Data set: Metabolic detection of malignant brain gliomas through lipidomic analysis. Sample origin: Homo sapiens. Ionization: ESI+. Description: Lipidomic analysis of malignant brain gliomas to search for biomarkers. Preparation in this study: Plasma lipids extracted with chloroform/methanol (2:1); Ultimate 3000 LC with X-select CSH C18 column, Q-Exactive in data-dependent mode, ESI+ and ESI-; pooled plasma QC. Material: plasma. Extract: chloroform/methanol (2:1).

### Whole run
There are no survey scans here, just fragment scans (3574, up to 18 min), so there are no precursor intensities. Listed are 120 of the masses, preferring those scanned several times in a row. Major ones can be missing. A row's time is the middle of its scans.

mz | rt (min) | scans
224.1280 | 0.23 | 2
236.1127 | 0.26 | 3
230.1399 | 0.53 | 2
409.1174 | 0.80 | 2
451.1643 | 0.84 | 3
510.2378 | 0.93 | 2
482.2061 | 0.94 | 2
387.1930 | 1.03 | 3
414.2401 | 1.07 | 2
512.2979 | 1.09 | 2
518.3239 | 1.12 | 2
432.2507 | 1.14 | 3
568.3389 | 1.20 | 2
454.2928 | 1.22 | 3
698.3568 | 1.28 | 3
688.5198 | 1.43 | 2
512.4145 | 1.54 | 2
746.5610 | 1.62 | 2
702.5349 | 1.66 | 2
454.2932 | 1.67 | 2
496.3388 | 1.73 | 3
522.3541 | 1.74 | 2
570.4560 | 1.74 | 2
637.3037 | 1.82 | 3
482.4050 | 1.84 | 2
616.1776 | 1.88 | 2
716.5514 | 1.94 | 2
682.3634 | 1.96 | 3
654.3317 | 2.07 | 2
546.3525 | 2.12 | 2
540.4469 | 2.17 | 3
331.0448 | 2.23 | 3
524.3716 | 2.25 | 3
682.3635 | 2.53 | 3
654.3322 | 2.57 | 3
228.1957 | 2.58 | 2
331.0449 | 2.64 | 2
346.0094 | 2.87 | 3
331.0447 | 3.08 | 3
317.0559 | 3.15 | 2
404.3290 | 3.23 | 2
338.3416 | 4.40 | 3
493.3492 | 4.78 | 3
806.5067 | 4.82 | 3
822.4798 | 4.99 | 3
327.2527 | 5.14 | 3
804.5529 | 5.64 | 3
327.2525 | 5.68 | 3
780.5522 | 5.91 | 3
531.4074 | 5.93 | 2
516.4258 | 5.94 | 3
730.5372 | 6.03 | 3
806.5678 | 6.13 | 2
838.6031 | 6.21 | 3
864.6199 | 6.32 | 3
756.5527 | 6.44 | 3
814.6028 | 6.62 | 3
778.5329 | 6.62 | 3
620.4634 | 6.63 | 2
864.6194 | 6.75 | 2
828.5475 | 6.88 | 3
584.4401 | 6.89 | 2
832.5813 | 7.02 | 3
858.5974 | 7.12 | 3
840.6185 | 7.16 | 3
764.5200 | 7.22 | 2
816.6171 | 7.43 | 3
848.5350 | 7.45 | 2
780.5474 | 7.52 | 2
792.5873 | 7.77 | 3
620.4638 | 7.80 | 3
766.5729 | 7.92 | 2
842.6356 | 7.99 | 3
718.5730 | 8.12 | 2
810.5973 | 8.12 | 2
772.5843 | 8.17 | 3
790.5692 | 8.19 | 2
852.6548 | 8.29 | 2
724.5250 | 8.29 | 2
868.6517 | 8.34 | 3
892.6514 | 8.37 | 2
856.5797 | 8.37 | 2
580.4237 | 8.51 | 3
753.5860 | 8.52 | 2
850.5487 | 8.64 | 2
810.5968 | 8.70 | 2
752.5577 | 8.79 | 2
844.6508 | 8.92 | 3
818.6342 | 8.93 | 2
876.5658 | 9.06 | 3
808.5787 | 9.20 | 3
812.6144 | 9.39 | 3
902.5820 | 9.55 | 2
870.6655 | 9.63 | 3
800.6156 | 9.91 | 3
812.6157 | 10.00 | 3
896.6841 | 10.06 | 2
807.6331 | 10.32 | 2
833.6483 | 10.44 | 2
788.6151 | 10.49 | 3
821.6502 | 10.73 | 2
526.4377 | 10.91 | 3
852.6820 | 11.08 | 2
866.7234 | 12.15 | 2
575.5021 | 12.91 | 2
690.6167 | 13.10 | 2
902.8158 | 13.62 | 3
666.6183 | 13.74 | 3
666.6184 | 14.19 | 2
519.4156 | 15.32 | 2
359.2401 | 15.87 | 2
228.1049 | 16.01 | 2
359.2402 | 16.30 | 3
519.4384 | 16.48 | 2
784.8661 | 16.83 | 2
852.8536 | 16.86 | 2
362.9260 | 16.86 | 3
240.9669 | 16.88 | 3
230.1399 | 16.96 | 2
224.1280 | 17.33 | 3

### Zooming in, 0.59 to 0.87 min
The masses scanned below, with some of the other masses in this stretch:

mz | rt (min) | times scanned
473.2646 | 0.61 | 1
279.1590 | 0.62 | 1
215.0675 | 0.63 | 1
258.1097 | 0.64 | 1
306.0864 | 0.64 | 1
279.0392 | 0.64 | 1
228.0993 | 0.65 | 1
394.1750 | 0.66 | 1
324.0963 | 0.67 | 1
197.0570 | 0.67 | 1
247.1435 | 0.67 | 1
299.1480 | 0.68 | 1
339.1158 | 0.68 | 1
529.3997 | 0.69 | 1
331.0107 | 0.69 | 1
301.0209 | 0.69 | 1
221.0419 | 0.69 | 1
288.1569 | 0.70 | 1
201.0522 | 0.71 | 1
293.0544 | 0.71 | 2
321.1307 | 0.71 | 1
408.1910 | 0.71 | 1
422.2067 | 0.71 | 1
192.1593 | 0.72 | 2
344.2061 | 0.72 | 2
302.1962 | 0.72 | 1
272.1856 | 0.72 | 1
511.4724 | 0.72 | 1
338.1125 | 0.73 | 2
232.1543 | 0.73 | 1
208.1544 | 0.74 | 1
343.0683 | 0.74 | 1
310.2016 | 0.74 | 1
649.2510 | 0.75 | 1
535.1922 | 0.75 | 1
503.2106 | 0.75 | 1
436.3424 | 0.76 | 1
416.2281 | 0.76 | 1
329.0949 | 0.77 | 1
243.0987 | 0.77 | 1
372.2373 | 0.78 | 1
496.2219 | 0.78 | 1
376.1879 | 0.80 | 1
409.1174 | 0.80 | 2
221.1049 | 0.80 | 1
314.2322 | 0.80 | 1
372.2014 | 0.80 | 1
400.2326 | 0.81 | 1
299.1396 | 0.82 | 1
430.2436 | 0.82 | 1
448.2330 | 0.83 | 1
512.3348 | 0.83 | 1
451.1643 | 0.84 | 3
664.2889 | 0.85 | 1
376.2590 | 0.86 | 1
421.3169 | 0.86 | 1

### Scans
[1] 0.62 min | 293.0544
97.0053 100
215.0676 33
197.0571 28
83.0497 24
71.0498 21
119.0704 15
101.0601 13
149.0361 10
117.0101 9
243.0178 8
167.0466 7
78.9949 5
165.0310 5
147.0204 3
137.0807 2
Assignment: Ion C7H19O8P2+, likely [M+H]+ of C7H18O8P2; structure open. Likely class: Organic phosphonic acids and derivatives. This scan alone may not settle the call.
Candidates for C7H18O8P2 [M+H]+, with the chance of each: CP(=O)(O)OCC(CO)(CO)COP(C)(=O)O (0.37) | not listed (0.63)
Assigned peaks: 243.0178: C6H13O6P2+ | 197.0571: C6H14O5P+ | 167.0466: C5H12O4P+ | 165.0310: C5H10O4P+ | 149.0361: C5H10O3P+ | 119.0704: C5H11O3+ | 101.0601: C5H9O2+ | 97.0053: CH6O3P+ | 83.0497: C5H7O+ | 71.0498: C4H7O+

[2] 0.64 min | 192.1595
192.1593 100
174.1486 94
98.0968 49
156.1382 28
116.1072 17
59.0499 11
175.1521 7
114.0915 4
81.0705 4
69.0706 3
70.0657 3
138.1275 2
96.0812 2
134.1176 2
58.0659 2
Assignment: Triisopropanolamine, C9H21NO3, [M+H]+, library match (level 2). SMILES CC(O)CN(CC(C)O)CC(C)O No standard was run, so an isomer is possible.
Assigned peaks: 192.1593: precursor | 174.1486: C9H20NO2+ | 156.1382: C9H18NO+ | 138.1275: C9H16N+ | 116.1072: C6H14NO+ | 114.0915: C6H12NO+ | 98.0968: C6H12N+ | 96.0812: C6H10N+ | 81.0705: C6H9+ | 59.0499: C3H7O+

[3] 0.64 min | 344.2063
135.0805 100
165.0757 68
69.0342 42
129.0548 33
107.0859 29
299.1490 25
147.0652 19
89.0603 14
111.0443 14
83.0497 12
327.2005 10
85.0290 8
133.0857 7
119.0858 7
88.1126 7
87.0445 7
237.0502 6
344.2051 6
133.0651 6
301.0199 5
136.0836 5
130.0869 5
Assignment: Ion formula probably C17H30NO6+.
Assigned peaks: 344.2051: precursor | 299.1490: C15H23O6+ | 165.0757: C6H13O5+ | 147.0652: C6H11O4+ | 135.0805: C9H11O+ | 133.0857: C6H13O3+ | 133.0651: C9H9O+ | 129.0548: C6H9O3+ | 119.0858: C9H11+ | 111.0443: C6H7O2+ | 107.0859: C8H11+ | 89.0603: C4H9O2+ | 87.0445: C4H7O2+ | 85.0290: C4H5O2+ | 83.0497: C5H7O+ | 69.0342: C4H5O+

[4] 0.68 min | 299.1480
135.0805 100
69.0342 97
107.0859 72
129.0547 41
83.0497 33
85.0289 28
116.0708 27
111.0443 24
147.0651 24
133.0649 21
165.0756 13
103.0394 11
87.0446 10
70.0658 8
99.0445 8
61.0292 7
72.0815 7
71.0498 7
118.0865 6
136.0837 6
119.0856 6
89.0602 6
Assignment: Ion C15H23O6+, likely [M+H]+ of C15H22O6; structure open.
Candidates for C15H22O6 [M+H]+, with the chance of each: Cc1ccc(C2OCC(O)C(C(O)C(O)CO)O2)cc1C (0.14) | Cc1ccc(C2OC(CO)C(O)C(C(O)CO)O2)cc1C (0.11) | Cc1ccc(C2OCC(O)C(C(O)C(O)CO)O2)c(C)c1 (0.05) | not listed (0.70)
Assigned peaks: 165.0756: C6H13O5+ | 147.0651: C6H11O4+ | 135.0805: C9H11O+ | 133.0649: C9H9O+ | 129.0547: C6H9O3+ | 119.0856: C9H11+ | 111.0443: C6H7O2+ | 107.0859: C8H11+ | 103.0394: C4H7O3+ | 99.0445: C5H7O2+ | 89.0602: C4H9O2+ | 87.0446: C4H7O2+ | 85.0289: C4H5O2+ | 83.0497: C5H7O+ | 71.0498: C4H7O+ | 69.0342: C4H5O+ | 61.0292: C2H5O2+

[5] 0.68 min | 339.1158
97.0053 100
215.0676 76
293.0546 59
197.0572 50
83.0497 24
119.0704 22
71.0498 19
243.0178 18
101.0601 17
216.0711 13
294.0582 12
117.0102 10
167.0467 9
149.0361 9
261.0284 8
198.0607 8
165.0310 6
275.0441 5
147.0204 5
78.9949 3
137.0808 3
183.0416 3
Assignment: Low-mass fragments fit 119.0704 C5H11O3+, 71.0498 C4H7O+. No confident formula. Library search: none.

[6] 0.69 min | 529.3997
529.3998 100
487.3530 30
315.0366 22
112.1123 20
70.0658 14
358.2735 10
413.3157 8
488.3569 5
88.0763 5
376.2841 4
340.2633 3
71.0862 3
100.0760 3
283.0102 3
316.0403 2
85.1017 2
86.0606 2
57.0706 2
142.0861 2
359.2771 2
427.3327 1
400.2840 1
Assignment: Ion C32H53N2O4+, likely [M]+ of C32H53N2O4; structure open.
Assigned peaks: 529.3998: precursor | 487.3530: C29H47N2O4+ | 427.3327: C27H43N2O2+ | 413.3157: C26H41N2O2+ | 400.2840: C25H38NO3+ | 376.2841: C23H38NO3+ | 358.2735: C23H36NO2+ | 340.2633: C23H34NO+ | 142.0861: C7H12NO2+ | 112.1123: C7H14N+ | 100.0760: C5H10NO+ | 88.0763: C4H10NO+ | 86.0606: C4H8NO+ | 85.1017: C6H13+ | 71.0862: C5H11+ | 70.0658: C4H8N+ | 57.0706: C4H9+

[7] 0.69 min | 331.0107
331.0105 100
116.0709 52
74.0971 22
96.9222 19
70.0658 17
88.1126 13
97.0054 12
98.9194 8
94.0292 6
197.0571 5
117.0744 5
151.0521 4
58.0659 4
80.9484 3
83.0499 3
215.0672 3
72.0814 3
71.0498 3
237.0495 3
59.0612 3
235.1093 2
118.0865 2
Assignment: Elutes with scan 1, and together they fit one molecule, C7H18O8P2, as [M+H]+ there and [M+K]+ here. From this scan alone: Low-mass fragments fit 116.0709 C5H10NO2+, 88.1126 C5H14N+, 83.0499 C5H7O+, 74.0971 C4H12N+, 72.0814 C4H10N+, 71.0498 C4H7O+, 70.0658 C4H8N+, 59.0612 C2H7N2+, 58.0659 C3H8N+. Often a marker: 70.0658 (proline immonium); isomers are possible. No confident formula. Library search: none.

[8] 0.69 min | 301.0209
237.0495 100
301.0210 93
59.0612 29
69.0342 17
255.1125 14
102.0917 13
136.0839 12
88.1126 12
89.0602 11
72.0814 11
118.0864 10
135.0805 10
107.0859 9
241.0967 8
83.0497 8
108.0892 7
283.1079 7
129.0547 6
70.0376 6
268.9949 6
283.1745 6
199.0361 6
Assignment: Low-mass fragments fit 89.0602 C4H9O2+, 88.1126 C5H14N+, 72.0814 C4H10N+, 69.0342 C4H5O+, 59.0612 C2H7N2+. No confident formula. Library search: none.

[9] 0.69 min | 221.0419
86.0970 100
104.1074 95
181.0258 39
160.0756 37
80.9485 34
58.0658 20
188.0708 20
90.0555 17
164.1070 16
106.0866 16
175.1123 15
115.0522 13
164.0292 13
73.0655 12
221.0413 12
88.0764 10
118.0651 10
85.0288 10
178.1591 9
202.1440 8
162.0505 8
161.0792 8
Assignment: Low-mass fragments fit 90.0555 C3H8NO2+, 85.0288 C4H5O2+. No confident formula. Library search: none.

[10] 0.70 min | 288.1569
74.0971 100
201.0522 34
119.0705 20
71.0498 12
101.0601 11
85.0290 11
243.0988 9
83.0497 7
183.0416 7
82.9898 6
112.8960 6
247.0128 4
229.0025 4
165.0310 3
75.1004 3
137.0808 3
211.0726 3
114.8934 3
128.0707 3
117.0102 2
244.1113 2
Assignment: Low-mass fragments fit 119.0705 C5H11O3+, 85.0290 C4H5O2+, 83.0497 C5H7O+, 74.0971 C4H12N+, 71.0498 C4H7O+. No confident formula. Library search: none.

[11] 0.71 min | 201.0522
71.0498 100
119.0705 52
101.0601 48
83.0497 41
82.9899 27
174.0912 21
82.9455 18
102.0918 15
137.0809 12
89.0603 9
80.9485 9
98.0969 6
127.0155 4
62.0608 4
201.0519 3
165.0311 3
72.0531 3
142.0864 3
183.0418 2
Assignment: Composition C5H14O6P+; not identified further.
Assigned peaks: 201.0519: precursor | 127.0155: C2H8O4P+ | 119.0705: C5H11O3+ | 101.0601: C5H9O2+ | 89.0603: C4H9O2+ | 83.0497: C5H7O+ | 82.9899: H4O3P+ | 71.0498: C4H7O+

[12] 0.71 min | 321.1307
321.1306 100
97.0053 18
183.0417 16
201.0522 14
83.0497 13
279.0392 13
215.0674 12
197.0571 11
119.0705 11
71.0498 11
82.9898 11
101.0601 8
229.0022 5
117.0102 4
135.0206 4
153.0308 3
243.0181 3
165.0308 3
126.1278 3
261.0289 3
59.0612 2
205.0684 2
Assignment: Elutes with scan 4, and together they fit one molecule, C15H22O6, as [M+H]+ there and [M+Na]+ here. So this ion is probably C15H22NaO6+.
Assigned peaks: 321.1306: precursor | 215.0674: C11H12NaO3+ | 205.0684: C6H14NaO6+ | 201.0522: C10H10NaO3+ | 119.0705: C5H11O3+ | 101.0601: C5H9O2+ | 83.0497: C5H7O+ | 71.0498: C4H7O+

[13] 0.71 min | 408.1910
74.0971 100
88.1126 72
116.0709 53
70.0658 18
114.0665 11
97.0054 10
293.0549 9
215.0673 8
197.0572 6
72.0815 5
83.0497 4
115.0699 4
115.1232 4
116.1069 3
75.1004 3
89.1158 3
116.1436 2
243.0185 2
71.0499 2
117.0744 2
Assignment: Low-mass fragments fit 116.0709 C5H10NO2+, 88.1126 C5H14N+, 74.0971 C4H12N+, 72.0815 C4H10N+, 70.0658 C4H8N+. Often a marker: 70.0658 (proline immonium); isomers are possible. No confident formula. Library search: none.

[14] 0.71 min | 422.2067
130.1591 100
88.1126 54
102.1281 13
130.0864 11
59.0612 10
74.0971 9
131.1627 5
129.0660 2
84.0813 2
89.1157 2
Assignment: Formula candidates: C24H28N3O4+ 0.70. Top candidate: [M+H]+ of C24H27N3O4. Assuming C24H28N3O4+: fragments: 130.1591 C8H20N+, 130.0864 C6H12NO2+, 102.1281 C6H16N+, 88.1126 C5H14N+, 74.0971 C4H12N+, 59.0612 C2H7N2+. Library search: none.

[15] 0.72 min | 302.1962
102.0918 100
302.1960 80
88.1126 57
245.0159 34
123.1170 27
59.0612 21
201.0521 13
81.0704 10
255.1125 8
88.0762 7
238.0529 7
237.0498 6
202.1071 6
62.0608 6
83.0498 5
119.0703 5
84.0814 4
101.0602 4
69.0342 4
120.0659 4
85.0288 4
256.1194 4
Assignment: Ion formula probably C15H28NO5+.
Candidates for C15H27NO5 [M+H]+, with the chance of each: CC1(C)CC(OC(=O)CCC(=O)O)CC(C)(C)N1CCO (0.10) | not listed (0.90)
Assigned peaks: 302.1960: precursor | 202.1071: C9H16NO4+ | 123.1170: C9H15+ | 120.0659: C4H10NO3+ | 119.0703: C5H11O3+ | 102.0918: C5H12NO+ | 101.0602: C5H9O2+ | 88.1126: C5H14N+ | 88.0762: C4H10NO+ | 84.0814: C5H10N+ | 83.0498: C5H7O+ | 81.0704: C6H9+ | 69.0342: C4H5O+ | 62.0608: C2H8NO+

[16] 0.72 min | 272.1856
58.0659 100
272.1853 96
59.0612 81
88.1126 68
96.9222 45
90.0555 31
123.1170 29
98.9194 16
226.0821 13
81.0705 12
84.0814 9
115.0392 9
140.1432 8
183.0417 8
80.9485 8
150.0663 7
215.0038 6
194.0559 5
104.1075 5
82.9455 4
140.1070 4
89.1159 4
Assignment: Ion C14H26NO4+, likely [M+H]+ of C14H25NO4; structure open.
Candidates for C14H25NO4 [M+H]+, with the chance of each: CC1(C)CC(OC(=O)CCCC(=O)O)CC(C)(C)N1 (0.28) | COC(=O)CCC(=O)OC1CC(C)(C)NC(C)(C)C1 (0.21) | not listed (0.51)
Assigned peaks: 272.1853: precursor | 140.1432: C9H18N+ | 123.1170: C9H15+ | 115.0392: C5H7O3+ | 104.1075: C5H14NO+ | 90.0555: C3H8NO2+ | 88.1126: C5H14N+ | 84.0814: C5H10N+ | 81.0705: C6H9+ | 58.0659: C3H8N+

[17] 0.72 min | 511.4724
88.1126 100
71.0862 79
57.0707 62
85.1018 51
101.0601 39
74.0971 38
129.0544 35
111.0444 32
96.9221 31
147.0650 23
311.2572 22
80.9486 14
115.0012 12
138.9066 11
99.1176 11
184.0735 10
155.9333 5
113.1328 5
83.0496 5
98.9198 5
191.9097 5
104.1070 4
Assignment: Composition C32H63O4+; not identified further.
Assigned peaks: 311.2572: C19H35O3+ | 147.0650: C6H11O4+ | 129.0544: C6H9O3+ | 113.1328: C8H17+ | 111.0444: C6H7O2+ | 101.0601: C5H9O2+ | 99.1176: C7H15+ | 85.1018: C6H13+ | 83.0496: C5H7O+ | 71.0862: C5H11+ | 57.0707: C4H9+

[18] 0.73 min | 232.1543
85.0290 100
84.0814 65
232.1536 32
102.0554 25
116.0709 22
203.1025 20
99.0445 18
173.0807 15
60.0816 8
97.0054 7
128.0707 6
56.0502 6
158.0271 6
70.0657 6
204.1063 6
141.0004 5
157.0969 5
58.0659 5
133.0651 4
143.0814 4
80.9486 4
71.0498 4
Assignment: Lipid: CAR 4:0 (C11H21NO4, [M+H]+).
Assigned peaks: 232.1536: precursor | 173.0807: C8H13O4+ | 133.0651: C9H9O+ | 128.0707: C6H10NO2+ | 116.0709: C5H10NO2+ | 102.0554: C4H8NO2+ | 99.0445: C5H7O2+ | 85.0290: C4H5O2+ | 84.0814: C5H10N+ | 70.0657: C4H8N+ | 60.0816: C3H10N+ | 58.0659: C3H8N+ | 56.0502: C3H6N+

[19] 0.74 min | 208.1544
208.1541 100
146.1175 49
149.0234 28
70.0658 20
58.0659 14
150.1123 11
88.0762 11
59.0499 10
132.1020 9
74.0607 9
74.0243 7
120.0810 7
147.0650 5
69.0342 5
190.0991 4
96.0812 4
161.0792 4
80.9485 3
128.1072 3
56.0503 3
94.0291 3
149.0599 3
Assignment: Ion C9H22NO4+, likely [M+H]+ of C9H21NO4; structure open.
Assigned peaks: 208.1541: precursor | 150.1123: C6H16NO3+ | 146.1175: C7H16NO2+ | 132.1020: C6H14NO2+ | 128.1072: C7H14NO+ | 120.0810: C8H10N+ | 96.0812: C6H10N+ | 88.0762: C4H10NO+ | 74.0607: C3H8NO+ | 74.0243: C2H4NO2+ | 70.0658: C4H8N+ | 69.0342: C4H5O+ | 59.0499: C3H7O+ | 58.0659: C3H8N+ | 56.0503: C3H6N+

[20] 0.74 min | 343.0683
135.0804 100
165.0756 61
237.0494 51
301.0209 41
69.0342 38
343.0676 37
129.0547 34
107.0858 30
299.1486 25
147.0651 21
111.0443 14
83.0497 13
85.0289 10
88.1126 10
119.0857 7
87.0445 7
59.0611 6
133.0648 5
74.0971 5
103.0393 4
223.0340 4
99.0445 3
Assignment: Low-mass fragments fit 119.0857 C9H11+, 107.0858 C8H11+, 88.1126 C5H14N+, 87.0445 C4H7O2+, 85.0289 C4H5O2+, 69.0342 C4H5O+, 59.0611 C2H7N2+. No confident formula. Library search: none.

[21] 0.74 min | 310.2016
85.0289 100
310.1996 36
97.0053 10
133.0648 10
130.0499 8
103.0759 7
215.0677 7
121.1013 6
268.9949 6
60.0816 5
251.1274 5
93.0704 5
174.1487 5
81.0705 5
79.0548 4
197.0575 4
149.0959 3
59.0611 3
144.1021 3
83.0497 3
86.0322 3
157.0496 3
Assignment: [M+H]+ of CAR 10:3, C17H27NO4 (rule-based lipid annotation).
Assigned peaks: 310.1996: precursor | 251.1274: C14H19O4+ | 174.1487: C9H20NO2+ | 133.0648: C9H9O+ | 130.0499: C5H8NO3+ | 121.1013: C9H13+ | 103.0759: C5H11O2+ | 93.0704: C7H9+ | 85.0289: C4H5O2+ | 81.0705: C6H9+ | 79.0548: C6H7+ | 60.0816: C3H10N+

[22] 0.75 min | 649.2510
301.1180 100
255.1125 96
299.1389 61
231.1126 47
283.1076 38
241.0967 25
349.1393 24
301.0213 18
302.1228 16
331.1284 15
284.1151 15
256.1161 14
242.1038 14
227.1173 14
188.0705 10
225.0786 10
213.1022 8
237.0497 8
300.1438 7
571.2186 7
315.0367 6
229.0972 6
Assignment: Ion C33H37N4O10+, likely [M+H]+ of C33H36N4O10; structure open.
Assigned peaks: 571.2186: C31H31N4O7+ | 349.1393: C17H21N2O6+ | 331.1284: C17H19N2O5+ | 301.1180: C16H17N2O4+ | 299.1389: C17H19N2O3+ | 284.1151: C13H18NO6+ | 283.1076: C16H15N2O3+ | 255.1125: C15H15N2O2+ | 242.1038: C11H16NO5+ | 241.0967: C14H13N2O2+ | 231.1126: C13H15N2O2+ | 229.0972: C13H13N2O2+ | 227.1173: C14H15N2O+ | 225.0786: C12H9N4O+ | 213.1022: C13H13N2O+ | 188.0705: C11H10NO2+

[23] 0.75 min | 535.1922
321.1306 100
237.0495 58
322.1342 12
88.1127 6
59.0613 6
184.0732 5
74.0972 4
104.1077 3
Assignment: Low-mass fragments fit 88.1127 C5H14N+, 59.0613 C2H7N2+. Formula candidates: C25H31N2O11+ 0.17. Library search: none.

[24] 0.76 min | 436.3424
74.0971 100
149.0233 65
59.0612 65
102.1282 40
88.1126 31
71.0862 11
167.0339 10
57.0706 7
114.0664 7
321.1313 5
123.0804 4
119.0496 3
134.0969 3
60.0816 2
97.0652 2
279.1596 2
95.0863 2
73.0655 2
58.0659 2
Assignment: Ion formula probably C26H46NO4+.
Assigned peaks: 167.0339: C8H7O4+ | 149.0233: C8H5O3+ | 123.0804: C8H11O+ | 71.0862: C5H11+ | 57.0706: C4H9+

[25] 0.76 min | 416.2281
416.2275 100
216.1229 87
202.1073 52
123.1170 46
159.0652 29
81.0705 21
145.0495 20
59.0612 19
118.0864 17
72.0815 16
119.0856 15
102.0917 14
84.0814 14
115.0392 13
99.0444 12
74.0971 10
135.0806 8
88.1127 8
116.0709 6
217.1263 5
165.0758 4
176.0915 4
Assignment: Ion C20H34NO8+, likely [M+H]+ of C20H33NO8; structure open.
Assigned peaks: 416.2275: precursor | 216.1229: C10H18NO4+ | 202.1073: C9H16NO4+ | 176.0915: C7H14NO4+ | 165.0758: C6H13O5+ | 159.0652: C7H11O4+ | 145.0495: C6H9O4+ | 135.0806: C9H11O+ | 123.1170: C9H15+ | 119.0856: C9H11+ | 118.0864: C5H12NO2+ | 116.0709: C5H10NO2+ | 115.0392: C5H7O3+ | 102.0917: C5H12NO+ | 99.0444: C5H7O2+ | 88.1127: C5H14N+ | 84.0814: C5H10N+ | 81.0705: C6H9+ | 74.0971: C4H12N+ | 72.0815: C4H10N+

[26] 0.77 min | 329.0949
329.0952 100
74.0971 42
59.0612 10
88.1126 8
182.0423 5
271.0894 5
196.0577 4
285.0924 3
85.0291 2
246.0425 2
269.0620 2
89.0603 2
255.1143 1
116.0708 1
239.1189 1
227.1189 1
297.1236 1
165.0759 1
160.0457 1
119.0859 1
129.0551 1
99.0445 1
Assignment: Ion C11H18N2NaO8+, likely [M+Na]+ of C11H18N2O8; structure open. This ion alone may not settle the call.
Assigned peaks: 329.0952: precursor | 271.0894: C9H16N2NaO6+ | 196.0577: C7H11NNaO4+ | 182.0423: C6H9NNaO4+ | 88.1126: C5H14N+ | 85.0291: C4H5O2+ | 74.0971: C4H12N+ | 59.0612: C2H7N2+

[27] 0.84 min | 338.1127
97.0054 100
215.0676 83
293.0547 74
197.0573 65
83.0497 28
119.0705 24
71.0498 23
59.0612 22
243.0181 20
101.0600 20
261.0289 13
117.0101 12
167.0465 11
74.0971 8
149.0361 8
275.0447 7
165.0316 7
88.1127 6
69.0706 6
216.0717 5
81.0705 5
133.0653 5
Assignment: Precursor loses C2H7N to 293.0547. Low-mass fragments fit 119.0705 C5H11O3+, 88.1127 C5H14N+, 83.0497 C5H7O+, 74.0971 C4H12N+, 71.0498 C4H7O+, 69.0706 C5H9+, 59.0612 C2H7N2+. No confident formula. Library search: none.

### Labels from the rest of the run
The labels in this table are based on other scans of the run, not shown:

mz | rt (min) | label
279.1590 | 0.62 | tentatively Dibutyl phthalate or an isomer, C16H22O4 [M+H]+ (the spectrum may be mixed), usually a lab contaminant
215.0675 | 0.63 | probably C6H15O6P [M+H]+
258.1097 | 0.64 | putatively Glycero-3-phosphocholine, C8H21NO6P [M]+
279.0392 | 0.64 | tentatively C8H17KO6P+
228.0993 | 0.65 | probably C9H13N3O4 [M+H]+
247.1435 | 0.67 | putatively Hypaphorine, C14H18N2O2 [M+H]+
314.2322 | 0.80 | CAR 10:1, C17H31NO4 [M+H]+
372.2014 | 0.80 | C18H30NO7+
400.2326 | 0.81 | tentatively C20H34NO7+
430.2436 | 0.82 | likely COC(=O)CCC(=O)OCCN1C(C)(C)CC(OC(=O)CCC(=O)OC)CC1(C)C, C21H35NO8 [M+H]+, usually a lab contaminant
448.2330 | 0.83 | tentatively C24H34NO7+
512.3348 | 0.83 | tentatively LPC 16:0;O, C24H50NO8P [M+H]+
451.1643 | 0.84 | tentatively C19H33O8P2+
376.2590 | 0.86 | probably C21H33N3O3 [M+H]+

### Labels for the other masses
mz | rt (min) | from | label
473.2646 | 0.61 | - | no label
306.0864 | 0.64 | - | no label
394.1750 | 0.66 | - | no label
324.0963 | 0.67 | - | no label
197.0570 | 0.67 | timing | probably [M+H-H2O]+ of the molecule that gives 215.0675 (C6H15O6P)
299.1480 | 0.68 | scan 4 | probably C15H22O6 [M+H]+
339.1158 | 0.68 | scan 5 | no label
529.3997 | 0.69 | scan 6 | probably C32H53N2O4 [M]+
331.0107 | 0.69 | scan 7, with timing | probably [M+K]+ of the molecule that gives 293.0544 (C7H18O8P2)
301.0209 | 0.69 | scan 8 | no label
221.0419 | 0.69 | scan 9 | no label
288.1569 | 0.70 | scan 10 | no label
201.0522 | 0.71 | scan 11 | C5H14O6P+
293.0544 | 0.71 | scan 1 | probably C7H18O8P2 [M+H]+
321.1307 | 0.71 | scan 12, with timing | probably [M+Na]+ of the molecule that gives 299.1480 (C15H22O6)
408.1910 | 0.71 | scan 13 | no label
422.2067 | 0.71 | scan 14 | no label
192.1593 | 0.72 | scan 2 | putatively Triisopropanolamine, C9H21NO3 [M+H]+, usually a lab contaminant
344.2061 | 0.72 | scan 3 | tentatively C17H30NO6+
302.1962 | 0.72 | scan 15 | tentatively C15H28NO5+
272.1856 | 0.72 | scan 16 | probably C14H25NO4 [M+H]+
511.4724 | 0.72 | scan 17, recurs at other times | C32H63O4+ (perhaps background, or a peak's tail)
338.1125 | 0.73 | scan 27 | no label
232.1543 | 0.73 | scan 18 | CAR 4:0, C11H21NO4 [M+H]+
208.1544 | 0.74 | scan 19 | probably C9H21NO4 [M+H]+
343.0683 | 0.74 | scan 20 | no label
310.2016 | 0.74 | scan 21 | CAR 10:3, C17H27NO4 [M+H]+
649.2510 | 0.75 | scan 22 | probably C33H36N4O10 [M+H]+
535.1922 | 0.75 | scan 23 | no label
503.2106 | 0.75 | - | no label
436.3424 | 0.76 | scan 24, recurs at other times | tentatively C26H46NO4+ (perhaps background, or a peak's tail)
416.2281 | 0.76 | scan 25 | probably C20H33NO8 [M+H]+
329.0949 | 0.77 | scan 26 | probably C11H18N2O8 [M+Na]+
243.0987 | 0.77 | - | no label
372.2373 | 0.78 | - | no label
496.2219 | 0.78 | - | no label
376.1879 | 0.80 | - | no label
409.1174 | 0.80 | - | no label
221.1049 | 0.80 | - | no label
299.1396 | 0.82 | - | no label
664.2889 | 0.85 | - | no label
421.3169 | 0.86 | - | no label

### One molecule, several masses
- At 0.63 min, 2 masses probably come from one molecule, C6H15O6P: 215.0675 [M+H]+ and 197.0570 [M+H-H2O]+.
- At 0.68 min, 2 masses probably come from one molecule, C15H22O6: 299.1480 [M+H]+ and 321.1307 [M+Na]+.
- At 0.71 min, 2 masses probably come from one molecule, C7H18O8P2: 293.0544 [M+H]+ and 331.0107 [M+K]+.